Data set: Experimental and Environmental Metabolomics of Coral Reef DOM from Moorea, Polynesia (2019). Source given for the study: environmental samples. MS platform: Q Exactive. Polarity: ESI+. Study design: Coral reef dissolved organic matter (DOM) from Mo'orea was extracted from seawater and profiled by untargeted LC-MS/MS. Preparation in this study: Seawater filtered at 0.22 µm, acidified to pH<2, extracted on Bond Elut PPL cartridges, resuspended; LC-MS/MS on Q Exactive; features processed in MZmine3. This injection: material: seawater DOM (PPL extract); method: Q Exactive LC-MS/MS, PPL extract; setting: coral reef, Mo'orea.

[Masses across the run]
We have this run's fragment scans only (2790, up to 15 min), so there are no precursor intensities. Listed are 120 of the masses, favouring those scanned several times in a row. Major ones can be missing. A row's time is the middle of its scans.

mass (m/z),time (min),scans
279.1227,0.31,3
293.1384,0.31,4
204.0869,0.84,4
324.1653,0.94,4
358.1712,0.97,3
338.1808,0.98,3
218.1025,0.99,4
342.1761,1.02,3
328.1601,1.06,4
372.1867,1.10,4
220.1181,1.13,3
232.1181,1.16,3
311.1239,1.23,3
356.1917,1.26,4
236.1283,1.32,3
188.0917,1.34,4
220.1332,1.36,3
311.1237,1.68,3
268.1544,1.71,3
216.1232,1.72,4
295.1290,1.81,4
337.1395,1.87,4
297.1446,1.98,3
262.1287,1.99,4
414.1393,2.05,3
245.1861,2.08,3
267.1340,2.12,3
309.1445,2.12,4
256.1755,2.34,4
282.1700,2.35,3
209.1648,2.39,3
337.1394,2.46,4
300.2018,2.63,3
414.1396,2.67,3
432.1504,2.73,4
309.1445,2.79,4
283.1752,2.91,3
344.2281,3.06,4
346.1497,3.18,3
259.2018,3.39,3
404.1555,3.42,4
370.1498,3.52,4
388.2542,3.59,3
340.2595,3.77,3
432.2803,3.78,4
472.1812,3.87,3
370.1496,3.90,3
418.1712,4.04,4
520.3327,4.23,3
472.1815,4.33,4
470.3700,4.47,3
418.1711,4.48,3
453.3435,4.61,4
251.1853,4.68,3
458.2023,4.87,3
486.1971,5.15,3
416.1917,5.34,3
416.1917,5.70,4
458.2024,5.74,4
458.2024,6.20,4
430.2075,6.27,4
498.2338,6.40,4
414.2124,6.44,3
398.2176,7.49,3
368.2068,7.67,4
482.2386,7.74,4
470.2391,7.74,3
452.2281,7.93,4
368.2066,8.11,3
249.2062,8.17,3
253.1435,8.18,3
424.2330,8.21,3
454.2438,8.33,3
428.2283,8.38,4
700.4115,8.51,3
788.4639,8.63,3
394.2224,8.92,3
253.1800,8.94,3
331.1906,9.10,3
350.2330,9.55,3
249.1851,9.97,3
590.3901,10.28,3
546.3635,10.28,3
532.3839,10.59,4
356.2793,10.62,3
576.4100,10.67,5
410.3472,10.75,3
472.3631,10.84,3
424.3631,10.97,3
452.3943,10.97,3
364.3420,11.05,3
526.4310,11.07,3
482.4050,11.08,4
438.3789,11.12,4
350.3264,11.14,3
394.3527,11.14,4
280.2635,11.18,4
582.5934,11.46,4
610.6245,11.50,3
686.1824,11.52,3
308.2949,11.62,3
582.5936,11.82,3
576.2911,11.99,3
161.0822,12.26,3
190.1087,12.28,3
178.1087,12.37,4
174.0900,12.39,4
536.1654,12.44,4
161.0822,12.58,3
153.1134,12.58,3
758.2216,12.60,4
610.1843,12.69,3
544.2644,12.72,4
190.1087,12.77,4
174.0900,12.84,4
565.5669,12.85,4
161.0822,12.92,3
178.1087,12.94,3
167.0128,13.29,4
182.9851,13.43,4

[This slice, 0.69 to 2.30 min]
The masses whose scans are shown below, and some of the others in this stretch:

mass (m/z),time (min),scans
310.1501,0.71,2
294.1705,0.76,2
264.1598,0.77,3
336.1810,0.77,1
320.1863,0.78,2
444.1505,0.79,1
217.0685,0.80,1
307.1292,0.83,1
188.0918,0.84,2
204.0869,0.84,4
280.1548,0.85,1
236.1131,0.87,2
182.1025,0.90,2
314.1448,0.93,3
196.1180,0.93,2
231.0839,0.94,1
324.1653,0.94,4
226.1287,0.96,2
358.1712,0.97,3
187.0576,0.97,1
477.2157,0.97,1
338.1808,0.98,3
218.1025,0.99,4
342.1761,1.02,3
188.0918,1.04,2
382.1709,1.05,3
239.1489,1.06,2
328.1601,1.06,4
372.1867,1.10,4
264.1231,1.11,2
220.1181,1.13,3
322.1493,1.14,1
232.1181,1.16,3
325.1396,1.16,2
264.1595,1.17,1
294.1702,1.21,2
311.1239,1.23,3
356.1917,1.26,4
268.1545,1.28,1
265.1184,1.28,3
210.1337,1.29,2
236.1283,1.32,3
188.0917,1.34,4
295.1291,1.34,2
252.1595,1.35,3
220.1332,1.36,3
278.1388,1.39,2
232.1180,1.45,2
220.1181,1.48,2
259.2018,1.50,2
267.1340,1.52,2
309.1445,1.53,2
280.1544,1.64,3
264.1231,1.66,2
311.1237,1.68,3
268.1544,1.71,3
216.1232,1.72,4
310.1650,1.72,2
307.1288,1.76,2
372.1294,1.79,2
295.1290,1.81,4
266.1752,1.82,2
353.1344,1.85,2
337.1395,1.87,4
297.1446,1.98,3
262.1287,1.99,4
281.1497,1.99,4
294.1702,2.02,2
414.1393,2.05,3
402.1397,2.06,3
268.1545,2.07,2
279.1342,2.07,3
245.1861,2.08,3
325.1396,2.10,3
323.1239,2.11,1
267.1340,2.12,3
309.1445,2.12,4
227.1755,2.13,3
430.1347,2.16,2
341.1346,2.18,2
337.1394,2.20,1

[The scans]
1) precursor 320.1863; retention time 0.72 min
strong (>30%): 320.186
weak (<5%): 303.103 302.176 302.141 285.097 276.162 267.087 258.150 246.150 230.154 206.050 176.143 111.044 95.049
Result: Best ion formula, uncertain: C18H26NO4+. This scan alone may not settle the call. Confidence 0.79.
Fragment ions:
95.049 C6H7O+
111.044 C6H7O2+
176.143 C12H18N+ (C6H8O4 lost)
230.154 C15H20NO+ (C3H6O3 lost)
246.150 C15H20NO2+ (C3H6O2 lost)
258.150 C16H20NO2+ (C2H6O2 lost)
302.176 C18H24NO3+ (H2O lost)
320.186 C18H26NO4+ precursor

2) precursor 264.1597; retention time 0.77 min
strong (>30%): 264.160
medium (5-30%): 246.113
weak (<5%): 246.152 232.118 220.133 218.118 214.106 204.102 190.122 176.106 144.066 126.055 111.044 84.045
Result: Ion formula C15H22NO3+; adduct and structure open.

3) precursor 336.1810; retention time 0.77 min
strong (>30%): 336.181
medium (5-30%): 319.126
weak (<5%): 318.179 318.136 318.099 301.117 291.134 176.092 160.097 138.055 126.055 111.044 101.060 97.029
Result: C18H26NO5+; most likely C18H25NO5 as [M+H]+. No structure assigned. This scan alone may not settle the call. Confidence 0.72.
Fragment ions:
97.029 C5H5O2+
101.060 C5H9O2+
111.044 C6H7O2+
126.055 C6H8NO2+
138.055 C7H8NO2+ (C11H18O3 lost)
160.097 C7H14NO3+ (C11H12O2 lost)
176.092 C7H14NO4+ (C11H12O lost)
336.181 C18H26NO5+ precursor

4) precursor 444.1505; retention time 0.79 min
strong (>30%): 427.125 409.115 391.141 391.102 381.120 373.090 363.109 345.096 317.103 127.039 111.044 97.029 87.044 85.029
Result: C19H26NO11+; most likely C19H22O11 as [M+NH4]+. No structure assigned. Confidence 0.93.
Fragment ions:
85.029 C4H5O2+
87.044 C4H7O2+
97.029 C5H5O2+
111.044 C6H7O2+
127.039 C6H7O3+
317.103 C17H17O6+
345.096 C18H17O7+
363.109 C18H19O8+
381.120 C18H21O9+ (CH5NO2 lost)
391.102 C19H19O9+ (2 H2O + NH3 lost)

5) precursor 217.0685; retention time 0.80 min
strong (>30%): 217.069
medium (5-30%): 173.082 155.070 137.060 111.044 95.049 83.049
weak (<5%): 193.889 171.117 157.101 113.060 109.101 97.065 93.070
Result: C7H14NaO6+; most likely C7H14O6 as [M+Na]+. No structure assigned.

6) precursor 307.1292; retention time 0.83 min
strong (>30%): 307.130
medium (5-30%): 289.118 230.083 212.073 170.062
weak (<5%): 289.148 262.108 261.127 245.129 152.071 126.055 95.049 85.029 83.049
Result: Best ion formula, uncertain: C15H19N2O5+. This scan alone may not settle the call. Confidence 0.84.
Fragment ions:
83.049 C5H7O+
85.029 C4H5O2+
95.049 C6H7O+
126.055 C6H8NO2+ (C9H11NO3 lost)
152.071 C8H10NO2+ (C7H9NO3 lost)
245.129 C14H17N2O2+ (CH2O3 lost)
262.108 C14H16NO4+ (CH3NO lost)
289.118 C15H17N2O4+ (H2O lost)
307.130 C15H19N2O5+ precursor

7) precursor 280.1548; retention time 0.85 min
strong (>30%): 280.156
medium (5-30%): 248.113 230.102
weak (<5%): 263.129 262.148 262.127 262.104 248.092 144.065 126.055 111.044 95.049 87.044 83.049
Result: Best ion formula, uncertain: C15H22NO4+. This scan alone may not settle the call. Confidence 0.83.
Fragment ions:
83.049 C5H7O+ (C10H15NO3 lost)
87.044 C4H7O2+ (C11H15NO2 lost)
95.049 C6H7O+ (C9H15NO3 lost)
111.044 C6H7O2+ (C9H15NO2 lost)
126.055 C6H8NO2+ (C9H14O2 lost)
144.065 C6H10NO3+ (C9H12O lost)
280.156 C15H22NO4+ precursor

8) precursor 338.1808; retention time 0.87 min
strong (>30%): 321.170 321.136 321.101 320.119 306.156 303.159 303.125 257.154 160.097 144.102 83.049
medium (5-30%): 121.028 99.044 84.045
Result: C14H28NO8+; most likely C14H27NO8 as [M+H]+. No structure assigned. Confidence 0.92. Class: Organooxygen compounds. This scan alone may not settle the call.
Fragment ions:
83.049 C5H7O+
84.045 C4H6NO+
99.044 C5H7O2+
121.028 C7H5O2+
144.102 C7H14NO2+ (C7H14O6 lost)
160.097 C7H14NO3+ (C7H14O5 lost)
306.156 C13H24NO7+ (CH4O lost)

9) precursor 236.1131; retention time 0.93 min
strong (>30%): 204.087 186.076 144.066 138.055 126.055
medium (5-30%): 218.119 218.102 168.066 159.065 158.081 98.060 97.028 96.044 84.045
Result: Likely Methyl 2-acetamido-2-deoxy-glucopyranoside, COC1OC(CO)C(O)C(O)C1NC(C)=O or a close isomer (C9H17NO6, [M+H]+). Confidence 0.77. Class: Organooxygen compounds.
Fragment ions:
84.045 C4H6NO+ (C5H12O5 lost)
96.044 C5H6NO+
97.028 C5H5O2+
98.060 C5H8NO+ (C4H10O5 lost)
126.055 C6H8NO2+
138.055 C7H8NO2+
144.066 C6H10NO3+ (C3H8O3 lost)
158.081 C7H12NO3+ (C2H6O3 lost)
159.065 C7H11O4+ (C2H7NO2 lost)
168.066 C8H10NO3+
186.076 C8H12NO4+
204.087 C8H14NO5+ (CH4O lost)
218.102 C9H16NO5+ (H2O lost)

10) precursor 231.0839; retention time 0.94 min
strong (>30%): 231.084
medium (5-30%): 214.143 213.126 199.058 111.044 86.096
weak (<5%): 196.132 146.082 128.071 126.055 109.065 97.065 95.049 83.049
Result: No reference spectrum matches. Formula: undetermined. Neutral losses: CH4O to 199.058. Fragments with one fitting formula: 128.071 C6H10NO2+, 126.055 C6H8NO2+, 95.049 C6H7O+.

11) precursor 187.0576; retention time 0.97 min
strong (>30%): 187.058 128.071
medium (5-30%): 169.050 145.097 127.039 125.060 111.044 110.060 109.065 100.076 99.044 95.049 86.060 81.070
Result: Ion formula C6H12NaO5+; adduct and structure open. This scan alone may not settle the call.

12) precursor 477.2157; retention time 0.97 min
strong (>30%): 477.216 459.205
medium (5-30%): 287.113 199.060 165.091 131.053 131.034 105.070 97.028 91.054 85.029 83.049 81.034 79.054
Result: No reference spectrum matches. Ranked ion formulas (unconfirmed): C22H37O9S+, score 0.35. Neutral losses: H2O to 459.205. Fragments with one fitting formula: 165.091 C10H13O2+, 131.034 C5H7O4+, 105.070 C8H9+, 97.028 C5H5O2+, 91.054 C7H7+, 85.029 C4H5O2+, 83.049 C5H7O+, 81.034 C5H5O+, 79.054 C6H7+. Possible markers: 91.054 (benzyl or tropylium).

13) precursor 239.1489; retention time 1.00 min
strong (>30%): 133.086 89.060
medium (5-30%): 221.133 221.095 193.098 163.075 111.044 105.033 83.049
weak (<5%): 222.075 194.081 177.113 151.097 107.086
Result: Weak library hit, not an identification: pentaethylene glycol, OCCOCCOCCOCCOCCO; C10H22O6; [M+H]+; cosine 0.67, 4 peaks. Ranked ion formulas (unconfirmed): C10H23O6+, score 0.39. Fragments with one fitting formula: 133.086 C6H13O3+, 89.060 C4H9O2+. Possible markers: 133.086 (polyethylene glycol unit), 89.060 (polyethylene glycol unit).

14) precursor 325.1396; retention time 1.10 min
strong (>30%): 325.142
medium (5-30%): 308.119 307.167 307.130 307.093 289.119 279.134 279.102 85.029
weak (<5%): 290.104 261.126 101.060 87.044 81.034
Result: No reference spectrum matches. Formula: undetermined. Neutral losses: 2 H2O to 289.119, CH2O2 to 279.134. Fragments with one fitting formula: 101.060 C5H9O2+, 87.044 C4H7O2+, 85.029 C4H5O2+, 81.034 C5H5O+.

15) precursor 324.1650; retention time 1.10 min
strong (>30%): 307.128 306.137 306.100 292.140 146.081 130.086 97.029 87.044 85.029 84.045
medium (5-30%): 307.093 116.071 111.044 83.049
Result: C13H26NO8+; most likely C13H25NO8 as [M+H]+. No structure assigned. Confidence 0.87.
Fragment ions:
83.049 C5H7O+
84.045 C4H6NO+
85.029 C4H5O2+
87.044 C4H7O2+
97.029 C5H5O2+
111.044 C6H7O2+
116.071 C5H10NO2+
130.086 C6H12NO2+ (C7H14O6 lost)
146.081 C6H12NO3+ (C7H14O5 lost)
292.140 C12H22NO7+ (CH4O lost)

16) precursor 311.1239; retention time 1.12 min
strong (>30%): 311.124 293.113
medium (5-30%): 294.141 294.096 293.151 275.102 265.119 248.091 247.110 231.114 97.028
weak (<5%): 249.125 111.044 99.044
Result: C14H19N2O6+; most likely C14H18N2O6 as [M+H]+. No structure assigned. Confidence 0.85.
Fragment ions:
97.028 C5H5O2+
99.044 C5H7O2+
111.044 C6H7O2+
231.114 C13H15N2O2+ (CH4O4 lost)
265.119 C13H17N2O4+ (CH2O2 lost)
275.102 C14H15N2O4+ (2 H2O lost)
293.113 C14H17N2O5+ (H2O lost)
311.124 C14H19N2O6+ precursor

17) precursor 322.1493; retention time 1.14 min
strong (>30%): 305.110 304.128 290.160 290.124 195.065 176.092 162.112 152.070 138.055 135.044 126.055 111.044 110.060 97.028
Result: C13H24NO8+; most likely C13H23NO8 as [M+H]+. No structure assigned. Confidence 0.84.
Fragment ions:
97.028 C5H5O2+
110.060 C6H8NO+
111.044 C6H7O2+
126.055 C6H8NO2+ (C7H16O6 lost)
135.044 C8H7O2+
138.055 C7H8NO2+
152.070 C8H10NO2+
162.112 C7H16NO3+ (C6H8O5 lost)
176.092 C7H14NO4+ (C6H10O4 lost)
195.065 C10H11O4+
290.124 C12H20NO7+ (CH4O lost)

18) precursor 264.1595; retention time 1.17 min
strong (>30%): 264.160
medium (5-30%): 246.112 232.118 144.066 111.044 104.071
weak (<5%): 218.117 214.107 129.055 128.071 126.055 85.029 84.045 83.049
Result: Ion formula C15H22NO3+; adduct and structure open. Confidence 1.00.
Fragment ions:
83.049 C5H7O+ (C10H15NO2 lost)
84.045 C4H6NO+ (C11H16O2 lost)
85.029 C4H5O2+ (C11H17NO lost)
104.071 C4H10NO2+ (C11H12O lost)
111.044 C6H7O2+ (C9H15NO lost)
126.055 C6H8NO2+ (C9H14O lost)
128.071 C6H10NO2+ (C9H12O lost)
129.055 C6H9O3+ (C9H13N lost)
144.066 C6H10NO3+ (C9H12 lost)
218.117 C13H16NO2+ (C2H6O lost)
264.160 C15H22NO3+ precursor

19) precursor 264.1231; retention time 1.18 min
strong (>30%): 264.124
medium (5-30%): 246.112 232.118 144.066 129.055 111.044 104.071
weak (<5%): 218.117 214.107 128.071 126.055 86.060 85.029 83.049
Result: Ion formula C14H18NO4+; adduct and structure open. Confidence 1.00.
Fragment ions:
83.049 C5H7O+ (C9H11NO3 lost)
85.029 C4H5O2+ (C10H13NO2 lost)
86.060 C4H8NO+ (C10H10O3 lost)
104.071 C4H10NO2+ (C10H8O2 lost)
111.044 C6H7O2+ (C8H11NO2 lost)
126.055 C6H8NO2+ (C8H10O2 lost)
128.071 C6H10NO2+ (C8H8O2 lost)
129.055 C6H9O3+ (C8H9NO lost)
144.066 C6H10NO3+ (C8H8O lost)
214.107 C10H16NO4+ (C4H2 lost)
218.117 C13H16NO2+ (CH2O2 lost)
246.112 C14H16NO3+ (H2O lost)
264.124 C14H18NO4+ precursor

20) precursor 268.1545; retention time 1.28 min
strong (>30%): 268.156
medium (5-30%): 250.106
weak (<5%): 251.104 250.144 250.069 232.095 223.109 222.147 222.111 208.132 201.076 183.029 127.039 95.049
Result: C14H22NO4+; most likely C14H21NO4 as [M+H]+. No structure assigned.

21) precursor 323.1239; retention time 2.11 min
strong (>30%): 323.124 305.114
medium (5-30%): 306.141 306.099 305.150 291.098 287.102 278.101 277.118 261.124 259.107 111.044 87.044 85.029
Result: Ion formula C15H19N2O6+; adduct and structure open. Confidence 0.99.
Fragment ions:
85.029 C4H5O2+
87.044 C4H7O2+
111.044 C6H7O2+
261.124 C14H17N2O3+ (CH2O3 lost)
277.118 C14H17N2O4+ (CH2O2 lost)
287.102 C15H15N2O4+ (2 H2O lost)
291.098 C14H15N2O5+ (CH4O lost)
305.114 C15H17N2O5+ (H2O lost)
323.124 C15H19N2O6+ precursor

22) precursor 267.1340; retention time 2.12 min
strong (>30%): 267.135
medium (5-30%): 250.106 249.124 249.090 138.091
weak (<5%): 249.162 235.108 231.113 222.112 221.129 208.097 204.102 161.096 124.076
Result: Ion formula C13H19N2O4+; adduct and structure open. Confidence 0.95.
Fragment ions:
124.076 C7H10NO+ (C6H9NO3 lost)
138.091 C8H12NO+ (C5H7NO3 lost)
161.096 C11H13O+ (C2H6N2O3 lost)
204.102 C12H14NO2+ (CH5NO2 lost)
208.097 C11H14NO3+ (C2H5NO lost)
221.129 C12H17N2O2+ (CH2O2 lost)
222.112 C12H16NO3+ (CH3NO lost)
231.113 C13H15N2O2+ (2 H2O lost)
235.108 C12H15N2O3+ (CH4O lost)
249.124 C13H17N2O3+ (H2O lost)
267.135 C13H19N2O4+ precursor

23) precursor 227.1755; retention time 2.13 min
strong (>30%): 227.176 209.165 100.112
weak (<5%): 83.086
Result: Ion formula C12H23N2O2+; adduct and structure open. Confidence 1.00.
Fragment ions:
100.112 C6H14N+ (C6H9NO2 lost)
209.165 C12H21N2O+ (H2O lost)
227.176 C12H23N2O2+ precursor

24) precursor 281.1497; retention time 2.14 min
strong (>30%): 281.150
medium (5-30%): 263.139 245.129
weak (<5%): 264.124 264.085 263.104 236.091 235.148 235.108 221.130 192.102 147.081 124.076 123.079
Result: Ion formula C14H21N2O4+; adduct and structure open. Confidence 0.99.
Candidates for C14H20N2O4 [M+H]+, with the chance of each:
NCCCC(NC(Cc1ccccc1)C(=O)O)C(=O)O: 16%
2,5-bis(propylamino)terephthalic acid, CCCNc1cc(C(=O)O)c(NCCC)cc1C(=O)O: 9%
not listed: 75%
Fragment ions:
124.076 C7H10NO+ (C7H11NO3 lost)
235.108 C12H15N2O3+ (C2H6O lost)
245.129 C14H17N2O2+ (2 H2O lost)
263.139 C14H19N2O3+ (H2O lost)
264.124 C14H18NO4+ (NH3 lost)
281.150 C14H21N2O4+ precursor

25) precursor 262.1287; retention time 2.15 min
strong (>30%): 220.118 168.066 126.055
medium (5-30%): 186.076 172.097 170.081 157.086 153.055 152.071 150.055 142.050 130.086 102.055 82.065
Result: Ion formula C11H20NO6+; adduct and structure open. Confidence 1.00.
Fragment ions:
82.065 C5H8N+ (C6H12O6 lost)
102.055 C4H8NO2+ (C7H12O4 lost)
126.055 C6H8NO2+ (C5H12O4 lost)
130.086 C6H12NO2+ (C5H8O4 lost)
142.050 C6H8NO3+ (C5H12O3 lost)
150.055 C8H8NO2+
152.071 C8H10NO2+
153.055 C8H9O3+
157.086 C8H13O3+ (C3H7NO3 lost)
168.066 C8H10NO3+
170.081 C8H12NO3+ (C3H8O3 lost)
172.097 C8H14NO3+ (C3H6O3 lost)
186.076 C8H12NO4+ (C3H8O2 lost)
220.118 C9H18NO5+ (C2H2O lost)

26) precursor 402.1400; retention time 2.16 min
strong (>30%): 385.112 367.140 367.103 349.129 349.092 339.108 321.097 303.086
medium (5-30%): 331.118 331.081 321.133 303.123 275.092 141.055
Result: C17H24NO10+; most likely C17H20O10 as [M+NH4]+. No structure assigned. Confidence 0.99.
Fragment ions:
141.055 C7H9O3+
275.092 C15H15O5+
303.086 C16H15O6+
321.097 C16H17O7+
331.081 C17H15O7+
339.108 C16H19O8+ (CH5NO2 lost)
349.092 C17H17O8+ (2 H2O + NH3 lost)
367.103 C17H19O9+ (H2O + NH3 lost)

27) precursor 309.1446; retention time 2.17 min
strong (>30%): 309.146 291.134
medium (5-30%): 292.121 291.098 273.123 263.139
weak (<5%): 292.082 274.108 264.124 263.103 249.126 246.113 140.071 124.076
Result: Ion formula C15H21N2O5+; adduct and structure open. Confidence 0.99.
Fragment ions:
124.076 C7H10NO+ (C8H11NO4 lost)
140.071 C7H10NO2+ (C8H11NO3 lost)
246.113 C14H16NO3+ (CH5NO2 lost)
263.103 C13H15N2O4+ (C2H6O lost)
263.139 C14H19N2O3+ (CH2O2 lost)
273.123 C15H17N2O3+ (2 H2O lost)
274.108 C15H16NO4+ (H2O + NH3 lost)
291.134 C15H19N2O4+ (H2O lost)
309.146 C15H21N2O5+ precursor

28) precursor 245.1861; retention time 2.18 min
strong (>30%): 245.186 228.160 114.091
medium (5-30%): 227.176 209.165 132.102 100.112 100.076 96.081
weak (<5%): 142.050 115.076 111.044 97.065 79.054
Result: Ion formula C12H25N2O3+; adduct and structure open. Confidence 1.00.
Fragment ions:
79.054 C6H7+
96.081 C6H10N+ (C6H15NO3 lost)
100.076 C5H10NO+ (C7H15NO2 lost)
100.112 C6H14N+ (C6H11NO3 lost)
111.044 C6H7O2+
114.091 C6H12NO+ (C6H13NO2 lost)
115.076 C6H11O2+ (C6H14N2O lost)
132.102 C6H14NO2+ (C6H11NO lost)
209.165 C12H21N2O+ (2 H2O lost)
227.176 C12H23N2O2+ (H2O lost)
228.160 C12H22NO3+ (NH3 lost)
245.186 C12H25N2O3+ precursor

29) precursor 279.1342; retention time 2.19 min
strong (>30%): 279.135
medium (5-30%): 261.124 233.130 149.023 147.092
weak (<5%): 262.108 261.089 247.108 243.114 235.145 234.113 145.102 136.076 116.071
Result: Ion formula C14H19N2O4+; adduct and structure open. Confidence 0.94.
Fragment ions:
116.071 C5H10NO2+ (C9H9NO2 lost)
136.076 C8H10NO+ (C6H9NO3 lost)
145.102 C11H13+ (C3H6N2O4 lost)
147.092 C9H11N2+ (C5H8O4 lost)
149.023 C8H5O3+ (C6H14N2O lost)
234.113 C13H16NO3+ (CH3NO lost)
247.108 C13H15N2O3+ (CH4O lost)
261.124 C14H17N2O3+ (H2O lost)
262.108 C14H16NO4+ (NH3 lost)
279.135 C14H19N2O4+ precursor

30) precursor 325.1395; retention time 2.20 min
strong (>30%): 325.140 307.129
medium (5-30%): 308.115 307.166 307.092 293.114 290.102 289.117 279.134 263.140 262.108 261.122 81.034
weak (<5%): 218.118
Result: Ion formula C15H21N2O6+; adduct and structure open. Confidence 0.99.
Fragment ions:
81.034 C5H5O+
218.118 C13H16NO2+ (C2H5NO4 lost)
262.108 C14H16NO4+ (CH5NO2 lost)
263.140 C14H19N2O3+ (CH2O3 lost)
279.134 C14H19N2O4+ (CH2O2 lost)
290.102 C15H16NO5+ (H2O + NH3 lost)
293.114 C14H17N2O5+ (CH4O lost)
307.129 C15H19N2O5+ (H2O lost)
325.140 C15H21N2O6+ precursor

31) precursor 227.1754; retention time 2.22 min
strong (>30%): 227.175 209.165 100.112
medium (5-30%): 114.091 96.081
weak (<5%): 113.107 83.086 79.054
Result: Ion formula C12H23N2O2+; adduct and structure open. Confidence 0.99.
Fragment ions:
83.086 C6H11+ (C6H12N2O2 lost)
96.081 C6H10N+ (C6H13NO2 lost)
100.112 C6H14N+ (C6H9NO2 lost)
113.107 C6H13N2+ (C6H10O2 lost)
114.091 C6H12NO+ (C6H11NO lost)
209.165 C12H21N2O+ (H2O lost)
227.175 C12H23N2O2+ precursor

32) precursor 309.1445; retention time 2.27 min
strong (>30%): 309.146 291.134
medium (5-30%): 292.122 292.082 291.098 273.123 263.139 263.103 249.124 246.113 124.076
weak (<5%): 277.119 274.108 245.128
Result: Ion formula C15H21N2O5+; adduct and structure open. Confidence 0.99.
Fragment ions:
124.076 C7H10NO+ (C8H11NO4 lost)
246.113 C14H16NO3+ (CH5NO2 lost)
249.124 C13H17N2O3+ (C2H4O2 lost)
263.103 C13H15N2O4+ (C2H6O lost)
263.139 C14H19N2O3+ (CH2O2 lost)
273.123 C15H17N2O3+ (2 H2O lost)
274.108 C15H16NO4+ (H2O + NH3 lost)
277.119 C14H17N2O4+ (CH4O lost)
291.134 C15H19N2O4+ (H2O lost)
309.146 C15H21N2O5+ precursor

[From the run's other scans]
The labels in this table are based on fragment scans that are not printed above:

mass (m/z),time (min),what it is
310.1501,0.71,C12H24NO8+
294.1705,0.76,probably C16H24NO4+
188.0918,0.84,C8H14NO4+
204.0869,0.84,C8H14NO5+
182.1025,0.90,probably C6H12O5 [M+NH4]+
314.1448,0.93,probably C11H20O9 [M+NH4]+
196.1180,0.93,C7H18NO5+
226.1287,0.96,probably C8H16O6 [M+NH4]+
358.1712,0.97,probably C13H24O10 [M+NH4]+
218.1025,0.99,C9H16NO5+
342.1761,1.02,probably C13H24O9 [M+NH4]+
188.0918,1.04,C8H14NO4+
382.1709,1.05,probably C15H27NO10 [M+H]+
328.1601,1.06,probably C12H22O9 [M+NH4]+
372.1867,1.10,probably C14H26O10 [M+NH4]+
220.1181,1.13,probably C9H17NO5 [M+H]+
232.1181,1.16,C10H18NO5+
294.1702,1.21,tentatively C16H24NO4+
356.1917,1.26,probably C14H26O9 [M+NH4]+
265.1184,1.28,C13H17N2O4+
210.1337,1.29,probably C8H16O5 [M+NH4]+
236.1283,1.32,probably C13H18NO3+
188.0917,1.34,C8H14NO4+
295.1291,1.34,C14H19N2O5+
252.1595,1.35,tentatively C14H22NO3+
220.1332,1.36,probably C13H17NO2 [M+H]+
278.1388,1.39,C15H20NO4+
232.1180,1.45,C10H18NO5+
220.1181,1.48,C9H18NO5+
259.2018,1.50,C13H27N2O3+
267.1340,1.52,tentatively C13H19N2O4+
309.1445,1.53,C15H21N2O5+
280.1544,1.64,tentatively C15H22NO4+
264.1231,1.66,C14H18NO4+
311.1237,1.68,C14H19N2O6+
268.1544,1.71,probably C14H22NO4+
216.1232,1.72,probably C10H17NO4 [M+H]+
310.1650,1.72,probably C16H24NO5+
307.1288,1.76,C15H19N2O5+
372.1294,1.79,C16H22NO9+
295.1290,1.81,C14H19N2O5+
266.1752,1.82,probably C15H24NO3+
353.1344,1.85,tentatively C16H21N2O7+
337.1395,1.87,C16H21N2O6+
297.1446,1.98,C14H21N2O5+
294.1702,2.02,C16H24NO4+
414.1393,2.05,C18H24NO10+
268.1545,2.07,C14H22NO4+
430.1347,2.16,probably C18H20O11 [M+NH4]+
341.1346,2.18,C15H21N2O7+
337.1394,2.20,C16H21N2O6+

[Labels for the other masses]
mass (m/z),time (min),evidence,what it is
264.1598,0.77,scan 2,probably C15H22NO3+
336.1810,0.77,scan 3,probably C18H25NO5 [M+H]+
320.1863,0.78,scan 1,tentatively C18H26NO4+
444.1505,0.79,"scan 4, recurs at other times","probably C19H22O11 [M+NH4]+ (perhaps background, or a peak's tail)"
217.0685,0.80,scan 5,probably C7H14O6 [M+Na]+
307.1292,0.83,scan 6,tentatively C15H19N2O5+
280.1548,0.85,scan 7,tentatively C15H22NO4+
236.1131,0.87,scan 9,"likely Methyl 2-acetamido-2-deoxy-glucopyranoside or an isomer, C9H17NO6 [M+H]+"
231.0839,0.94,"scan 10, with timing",probably [M+Na]+ of the molecule that gives 226.1287 (C8H16O6)
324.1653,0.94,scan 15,probably C13H25NO8 [M+H]+
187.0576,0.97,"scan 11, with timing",probably [M+Na]+ of the molecule that gives 182.1025 (C6H12O5)
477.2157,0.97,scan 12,unknown
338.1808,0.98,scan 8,probably C14H27NO8 [M+H]+
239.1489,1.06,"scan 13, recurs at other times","unknown (perhaps background, or a peak's tail)"
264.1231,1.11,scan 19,C14H18NO4+
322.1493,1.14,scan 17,probably C13H23NO8 [M+H]+
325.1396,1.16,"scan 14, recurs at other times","unknown (perhaps background, or a peak's tail)"
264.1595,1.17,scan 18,C15H22NO3+
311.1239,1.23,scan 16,probably C14H18N2O6 [M+H]+
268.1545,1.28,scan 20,probably C14H21NO4 [M+H]+
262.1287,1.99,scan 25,C11H20NO6+
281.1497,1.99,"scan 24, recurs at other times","C14H21N2O4+ (perhaps background, or a peak's tail)"
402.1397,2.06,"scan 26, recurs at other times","probably C17H20O10 [M+NH4]+ (perhaps background, or a peak's tail)"
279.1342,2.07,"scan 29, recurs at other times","C14H19N2O4+ (perhaps background, or a peak's tail)"
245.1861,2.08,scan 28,C12H25N2O3+
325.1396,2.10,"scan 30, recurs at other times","C15H21N2O6+ (perhaps background, or a peak's tail)"
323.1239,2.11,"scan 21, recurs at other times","C15H19N2O6+ (perhaps background, or a peak's tail)"
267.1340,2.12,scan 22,C13H19N2O4+
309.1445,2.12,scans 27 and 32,C15H21N2O5+
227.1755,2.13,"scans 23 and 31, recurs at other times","C12H23N2O2+ (perhaps background, or a peak's tail)"

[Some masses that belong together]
- At 0.90 min, 2 masses probably come from one molecule, C6H12O5: 182.1025 [M+NH4]+ and 187.0576 [M+Na]+.
- At 0.96 min, 2 masses probably come from one molecule, C8H16O6: 226.1287 [M+NH4]+ and 231.0839 [M+Na]+.